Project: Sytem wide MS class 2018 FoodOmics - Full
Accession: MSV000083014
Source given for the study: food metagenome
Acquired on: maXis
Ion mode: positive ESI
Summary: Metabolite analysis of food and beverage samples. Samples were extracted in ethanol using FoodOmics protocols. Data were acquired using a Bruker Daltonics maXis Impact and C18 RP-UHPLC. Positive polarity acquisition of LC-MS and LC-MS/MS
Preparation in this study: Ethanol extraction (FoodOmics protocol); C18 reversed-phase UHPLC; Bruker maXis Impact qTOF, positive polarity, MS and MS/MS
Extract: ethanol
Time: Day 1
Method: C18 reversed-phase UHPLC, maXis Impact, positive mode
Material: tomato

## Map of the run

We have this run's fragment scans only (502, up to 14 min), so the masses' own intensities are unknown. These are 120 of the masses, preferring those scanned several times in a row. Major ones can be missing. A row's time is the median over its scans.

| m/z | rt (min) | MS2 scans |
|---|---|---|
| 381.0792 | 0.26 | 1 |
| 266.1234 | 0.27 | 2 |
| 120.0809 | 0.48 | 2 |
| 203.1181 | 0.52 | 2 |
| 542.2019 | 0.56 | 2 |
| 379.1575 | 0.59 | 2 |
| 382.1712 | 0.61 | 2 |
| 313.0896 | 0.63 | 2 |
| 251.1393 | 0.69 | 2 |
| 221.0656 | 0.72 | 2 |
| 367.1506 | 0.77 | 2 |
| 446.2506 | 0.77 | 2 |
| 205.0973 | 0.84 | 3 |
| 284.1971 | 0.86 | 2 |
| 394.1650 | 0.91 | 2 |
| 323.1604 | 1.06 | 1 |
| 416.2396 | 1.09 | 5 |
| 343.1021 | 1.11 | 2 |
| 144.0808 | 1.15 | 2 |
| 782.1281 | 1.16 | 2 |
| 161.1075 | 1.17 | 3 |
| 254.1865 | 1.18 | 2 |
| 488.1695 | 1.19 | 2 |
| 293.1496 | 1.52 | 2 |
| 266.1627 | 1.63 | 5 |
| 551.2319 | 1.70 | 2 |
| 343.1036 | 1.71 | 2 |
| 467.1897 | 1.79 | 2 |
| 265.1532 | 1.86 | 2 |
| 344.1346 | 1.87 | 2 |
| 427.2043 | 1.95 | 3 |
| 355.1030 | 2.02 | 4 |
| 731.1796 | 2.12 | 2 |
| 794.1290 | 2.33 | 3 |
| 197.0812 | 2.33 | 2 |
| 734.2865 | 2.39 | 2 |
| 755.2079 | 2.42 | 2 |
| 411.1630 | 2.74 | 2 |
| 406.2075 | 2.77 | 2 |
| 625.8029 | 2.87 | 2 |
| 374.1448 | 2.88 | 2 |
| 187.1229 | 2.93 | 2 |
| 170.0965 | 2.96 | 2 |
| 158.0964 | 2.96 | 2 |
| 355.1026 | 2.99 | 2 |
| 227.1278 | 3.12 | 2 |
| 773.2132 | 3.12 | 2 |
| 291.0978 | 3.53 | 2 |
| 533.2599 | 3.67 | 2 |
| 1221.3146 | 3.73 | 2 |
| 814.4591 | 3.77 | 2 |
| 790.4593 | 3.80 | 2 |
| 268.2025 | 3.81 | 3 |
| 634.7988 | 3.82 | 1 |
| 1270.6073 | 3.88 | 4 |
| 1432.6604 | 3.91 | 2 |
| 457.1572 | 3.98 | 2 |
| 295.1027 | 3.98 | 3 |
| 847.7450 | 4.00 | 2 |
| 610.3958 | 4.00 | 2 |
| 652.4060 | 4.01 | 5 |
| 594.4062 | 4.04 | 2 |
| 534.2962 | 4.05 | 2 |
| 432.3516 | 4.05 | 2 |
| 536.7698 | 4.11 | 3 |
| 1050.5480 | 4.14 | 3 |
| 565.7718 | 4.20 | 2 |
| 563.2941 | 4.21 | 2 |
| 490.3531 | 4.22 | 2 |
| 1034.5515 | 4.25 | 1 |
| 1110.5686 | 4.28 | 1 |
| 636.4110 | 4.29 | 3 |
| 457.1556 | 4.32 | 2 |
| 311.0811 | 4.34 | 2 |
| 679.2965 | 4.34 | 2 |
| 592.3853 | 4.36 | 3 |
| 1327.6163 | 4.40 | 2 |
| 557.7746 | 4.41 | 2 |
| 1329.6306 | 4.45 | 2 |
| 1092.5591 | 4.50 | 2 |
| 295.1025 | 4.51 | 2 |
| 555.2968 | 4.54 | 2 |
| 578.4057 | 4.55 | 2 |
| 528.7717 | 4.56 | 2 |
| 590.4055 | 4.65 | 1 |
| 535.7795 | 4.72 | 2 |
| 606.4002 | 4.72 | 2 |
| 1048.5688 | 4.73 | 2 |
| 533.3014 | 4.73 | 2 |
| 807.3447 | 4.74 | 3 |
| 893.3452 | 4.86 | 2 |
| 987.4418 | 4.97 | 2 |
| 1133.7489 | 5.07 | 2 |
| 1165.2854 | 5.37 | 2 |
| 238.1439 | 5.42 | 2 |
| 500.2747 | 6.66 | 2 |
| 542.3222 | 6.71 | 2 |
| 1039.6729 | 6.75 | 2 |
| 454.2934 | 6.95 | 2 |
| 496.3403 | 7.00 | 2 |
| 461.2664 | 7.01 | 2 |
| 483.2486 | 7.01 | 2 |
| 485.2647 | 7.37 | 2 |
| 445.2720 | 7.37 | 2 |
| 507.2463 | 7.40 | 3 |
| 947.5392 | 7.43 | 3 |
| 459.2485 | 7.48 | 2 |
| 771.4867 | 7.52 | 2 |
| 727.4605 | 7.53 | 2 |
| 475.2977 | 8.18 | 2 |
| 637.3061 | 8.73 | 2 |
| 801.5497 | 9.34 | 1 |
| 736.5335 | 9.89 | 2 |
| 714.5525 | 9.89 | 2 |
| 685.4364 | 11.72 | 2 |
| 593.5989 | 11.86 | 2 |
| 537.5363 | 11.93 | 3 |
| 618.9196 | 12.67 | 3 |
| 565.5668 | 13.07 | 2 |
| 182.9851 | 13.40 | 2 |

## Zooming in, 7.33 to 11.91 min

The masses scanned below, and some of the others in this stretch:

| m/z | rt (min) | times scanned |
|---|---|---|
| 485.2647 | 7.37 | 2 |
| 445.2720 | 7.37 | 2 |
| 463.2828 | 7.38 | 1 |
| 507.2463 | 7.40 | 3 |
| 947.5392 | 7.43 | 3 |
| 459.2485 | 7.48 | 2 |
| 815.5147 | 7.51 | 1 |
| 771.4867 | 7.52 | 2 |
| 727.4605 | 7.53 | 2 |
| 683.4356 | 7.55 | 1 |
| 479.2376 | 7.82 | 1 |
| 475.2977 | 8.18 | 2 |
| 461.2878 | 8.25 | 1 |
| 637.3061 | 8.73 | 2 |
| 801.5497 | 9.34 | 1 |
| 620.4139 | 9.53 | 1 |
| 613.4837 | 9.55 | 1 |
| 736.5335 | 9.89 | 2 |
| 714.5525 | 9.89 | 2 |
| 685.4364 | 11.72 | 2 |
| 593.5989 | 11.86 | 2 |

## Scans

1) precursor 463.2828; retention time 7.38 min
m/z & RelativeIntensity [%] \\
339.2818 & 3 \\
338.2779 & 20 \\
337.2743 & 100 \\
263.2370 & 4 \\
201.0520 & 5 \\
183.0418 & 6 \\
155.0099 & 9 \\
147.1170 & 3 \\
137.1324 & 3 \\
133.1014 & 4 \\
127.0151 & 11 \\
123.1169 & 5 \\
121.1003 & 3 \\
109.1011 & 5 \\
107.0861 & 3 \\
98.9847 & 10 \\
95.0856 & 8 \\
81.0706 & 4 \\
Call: [M+H]+ of C23H43O7P; a weak lead is CCCCCC=CCC=CCCCCCCCC(=O)OCC(O)COP(=O)(O)OCC or something close to it.
Chance of each structure for C23H43O7P [M+H]+:
  CCCCCC=CCC=CCCCCCCCC(=O)OCC(O)COP(=O)(O)OCC 0.41
  CCCCCC=CCC=CCCCCCCCC(=O)OC(CO)COP(=O)(O)OCC (in silico) 0.05
  something else 0.54
Fragment ions:
  m/z 95.0856 C7H11+
  m/z 98.9847 H4O4P+
  m/z 109.1011 C8H13+
  m/z 123.1169 C9H15+
  m/z 127.0151 C2H8O4P+
  m/z 155.0099 C3H8O5P+
  m/z 183.0418 C5H12O5P+
  m/z 201.0520 C5H14O6P+
  m/z 337.2743 C21H37O3+

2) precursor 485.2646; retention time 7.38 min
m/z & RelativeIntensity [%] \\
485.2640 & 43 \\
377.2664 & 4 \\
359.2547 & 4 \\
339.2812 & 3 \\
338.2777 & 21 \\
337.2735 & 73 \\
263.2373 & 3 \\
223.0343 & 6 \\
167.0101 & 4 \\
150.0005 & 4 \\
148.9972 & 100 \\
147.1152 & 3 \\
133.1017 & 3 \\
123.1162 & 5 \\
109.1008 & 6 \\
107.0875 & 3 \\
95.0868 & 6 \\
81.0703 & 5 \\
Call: Comes out with scan 1, and together they fit one molecule, C23H43O7P, as [M+H]+ there and [M+Na]+ here. [M+Na]+ of C23H43O7P; a weak lead is CCCCCC=CCC=CCCCCCCCC(=O)OCC(O)COP(=O)(O)OCC or something close to it. Likely class: Glycerophospholipids.
Chance of each structure for C23H43O7P [M+Na]+:
  CCCCCC=CCC=CCCCCCCCC(=O)OCC(O)COP(=O)(O)OCC 0.35
  CCCCCC=CCC=CCCCCCCCC(=O)OCC(O)COP(=O)(OC)OC (in silico) 0.07
  something else 0.58
Fragment ions:
  m/z 81.0703 C6H9+
  m/z 109.1008 C8H13+
  m/z 123.1162 C9H15+
  m/z 148.9972 C2H7NaO4P+
  m/z 223.0343 C5H13NaO6P+
  m/z 337.2735 C21H37O3+
  m/z 485.2640 C23H43NaO7P+ precursor

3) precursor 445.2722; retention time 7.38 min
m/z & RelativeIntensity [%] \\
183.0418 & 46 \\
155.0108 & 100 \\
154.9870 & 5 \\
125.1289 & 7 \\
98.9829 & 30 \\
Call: Appears at about the same time as scan 1, and the two masses fit one molecule, C23H43O7P, as [M+H]+ there and [M+H-H2O]+ here. The ion is then C23H42O6P+.
Fragment ions:
  m/z 155.0108 C3H8O5P+
  m/z 183.0418 C5H12O5P+

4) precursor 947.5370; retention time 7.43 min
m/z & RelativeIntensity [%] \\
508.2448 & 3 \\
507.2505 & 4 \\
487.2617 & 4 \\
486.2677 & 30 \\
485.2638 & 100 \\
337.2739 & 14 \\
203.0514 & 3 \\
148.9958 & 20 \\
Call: Appears at about the same time as scan 1, and together they fit one molecule, C23H43O7P, as [M+H]+ there and [2M+Na]+ here. That would make the ion C46H86NaO14P2+.
Fragment ions:
  m/z 337.2739 C21H37O3+
  m/z 485.2638 C23H43NaO7P+

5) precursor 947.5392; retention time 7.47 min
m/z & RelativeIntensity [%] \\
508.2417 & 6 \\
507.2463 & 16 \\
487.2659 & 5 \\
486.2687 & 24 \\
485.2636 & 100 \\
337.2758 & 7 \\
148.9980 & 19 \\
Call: Appears at about the same time as scan 1, and the two masses fit one molecule, C23H43O7P, as [M+H]+ there and [2M+Na]+ here. So this ion is probably C46H86NaO14P2+.
Fragment ions:
  m/z 148.9980 C2H7NaO4P+
  m/z 485.2636 C23H43NaO7P+

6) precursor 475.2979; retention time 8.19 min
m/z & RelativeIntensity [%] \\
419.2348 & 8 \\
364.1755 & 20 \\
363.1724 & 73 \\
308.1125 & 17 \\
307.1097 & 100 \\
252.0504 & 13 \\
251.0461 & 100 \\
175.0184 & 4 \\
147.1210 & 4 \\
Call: Ion C28H44O4P+, likely [M+H]+ of C28H43O4P; structure open. Likely class: Organic phosphoric acids and derivatives.
Fragment ions:
  m/z 251.0461 C12H12O4P+
  m/z 307.1097 C16H20O4P+
  m/z 363.1724 C20H28O4P+
  m/z 419.2348 C24H36O4P+

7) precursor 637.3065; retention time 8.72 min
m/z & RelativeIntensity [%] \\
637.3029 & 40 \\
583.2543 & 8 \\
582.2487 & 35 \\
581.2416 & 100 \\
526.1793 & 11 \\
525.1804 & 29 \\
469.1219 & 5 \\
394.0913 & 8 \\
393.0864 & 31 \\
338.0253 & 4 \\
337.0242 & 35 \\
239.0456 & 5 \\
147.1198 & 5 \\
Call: Ion formula probably C33H51O8P2+.
Chance of each structure for C33H50O8P2 [M+H]+:
  CC(C)(C)c1ccc(OP2(=O)OCC3(CO2)COP(=O)(Oc2ccc(C(C)(C)C)cc2C(C)(C)C)OC3)c(C(C)(C)C)c1 0.47
  something else 0.53
Fragment ions:
  m/z 337.0242 C11H15O8P2+
  m/z 393.0864 C15H23O8P2+
  m/z 525.1804 C25H35O8P2+
  m/z 581.2416 C29H43O8P2+
  m/z 637.3029 C33H51O8P2+ precursor

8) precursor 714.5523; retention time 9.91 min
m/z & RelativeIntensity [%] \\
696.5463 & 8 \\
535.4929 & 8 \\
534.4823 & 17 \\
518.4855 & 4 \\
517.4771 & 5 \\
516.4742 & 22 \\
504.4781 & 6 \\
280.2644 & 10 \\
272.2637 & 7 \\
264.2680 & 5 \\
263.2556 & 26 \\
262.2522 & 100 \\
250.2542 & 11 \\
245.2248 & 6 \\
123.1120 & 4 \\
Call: A weak lead: HexCer 34:2;O3, C40H75NO9, [M+H]+.
Fragment ions:
  m/z 262.2522 C18H32N+
  m/z 264.2680 C18H34N+
  m/z 280.2644 C18H34NO+
  m/z 504.4781 C33H62NO2+

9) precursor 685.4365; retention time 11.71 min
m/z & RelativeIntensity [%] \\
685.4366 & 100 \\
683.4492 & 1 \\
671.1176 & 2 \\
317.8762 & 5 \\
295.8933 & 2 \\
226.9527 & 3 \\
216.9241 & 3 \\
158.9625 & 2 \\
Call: Ion formula C42H63NaO4P+; adduct and structure open. This ion alone may not settle the call.

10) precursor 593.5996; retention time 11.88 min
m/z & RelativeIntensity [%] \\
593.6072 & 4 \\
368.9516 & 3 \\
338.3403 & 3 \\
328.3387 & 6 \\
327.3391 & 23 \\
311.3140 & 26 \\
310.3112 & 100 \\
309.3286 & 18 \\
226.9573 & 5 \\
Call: [M+H]+ of C38H76N2O2; a weak lead is CCCCCCCCCCCCCCCCCC(=O)NCCNC(=O)CCCCCCCCCCCCCCCCC or something close to it. A better scan would help confirm this.
Fragment ions:
  m/z 310.3112 C20H40NO+

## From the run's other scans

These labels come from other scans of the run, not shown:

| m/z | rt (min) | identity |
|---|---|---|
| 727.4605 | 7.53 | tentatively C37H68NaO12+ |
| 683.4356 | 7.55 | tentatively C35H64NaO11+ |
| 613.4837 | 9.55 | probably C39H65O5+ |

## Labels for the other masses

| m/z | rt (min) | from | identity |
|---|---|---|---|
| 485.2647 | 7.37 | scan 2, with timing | probably [M+Na]+ of the molecule that gives 463.2828 (tentatively CCCCCC=CCC=CCCCCCCCC(=O)OCC(O)COP(=O)(O)OCC or an isomer) |
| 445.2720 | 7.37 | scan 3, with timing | probably [M+H-H2O]+ of the molecule that gives 463.2828 (tentatively CCCCCC=CCC=CCCCCCCCC(=O)OCC(O)COP(=O)(O)OCC or an isomer) |
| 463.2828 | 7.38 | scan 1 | tentatively CCCCCC=CCC=CCCCCCCCC(=O)OCC(O)COP(=O)(O)OCC or an isomer, C23H43O7P [M+H]+ |
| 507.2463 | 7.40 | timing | probably [M+2Na-H]+ of the molecule that gives 463.2828 (tentatively CCCCCC=CCC=CCCCCCCCC(=O)OCC(O)COP(=O)(O)OCC or an isomer) |
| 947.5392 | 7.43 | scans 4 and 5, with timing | probably [2M+Na]+ of the molecule that gives 463.2828 (tentatively CCCCCC=CCC=CCCCCCCCC(=O)OCC(O)COP(=O)(O)OCC or an isomer) |
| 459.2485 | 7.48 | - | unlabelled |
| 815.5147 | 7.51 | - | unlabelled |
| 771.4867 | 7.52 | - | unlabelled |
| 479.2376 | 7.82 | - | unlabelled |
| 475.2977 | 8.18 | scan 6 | probably C28H43O4P [M+H]+ |
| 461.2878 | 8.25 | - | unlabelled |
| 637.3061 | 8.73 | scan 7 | tentatively C33H51O8P2+ |
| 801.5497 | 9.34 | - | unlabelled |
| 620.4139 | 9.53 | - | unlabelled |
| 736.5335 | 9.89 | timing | probably [M+Na]+ of the molecule that gives 714.5525 (tentatively HexCer 34:2;O3) |
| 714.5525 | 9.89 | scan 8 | tentatively HexCer 34:2;O3, C40H75NO9 [M+H]+ |
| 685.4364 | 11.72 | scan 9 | probably C42H63NaO4P+ |
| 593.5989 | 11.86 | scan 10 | tentatively CCCCCCCCCCCCCCCCCC(=O)NCCNC(=O)CCCCCCCCCCCCCCCCC or an isomer, C38H76N2O2 [M+H]+, usually a lab contaminant |

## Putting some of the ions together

- At 7.38 min, 5 masses probably come from one molecule, tentatively CCCCCC=CCC=CCCCCCCCC(=O)OCC(O)COP(=O)(O)OCC or an isomer (C23H43O7P): 463.2828 [M+H]+, 485.2647 [M+Na]+, 445.2720 [M+H-H2O]+, 507.2463 [M+2Na-H]+ and 947.5392 [2M+Na]+.
- At 9.89 min, 2 masses probably come from one molecule, tentatively HexCer 34:2;O3 (C40H75NO9): 714.5525 [M+H]+ and 736.5335 [M+Na]+.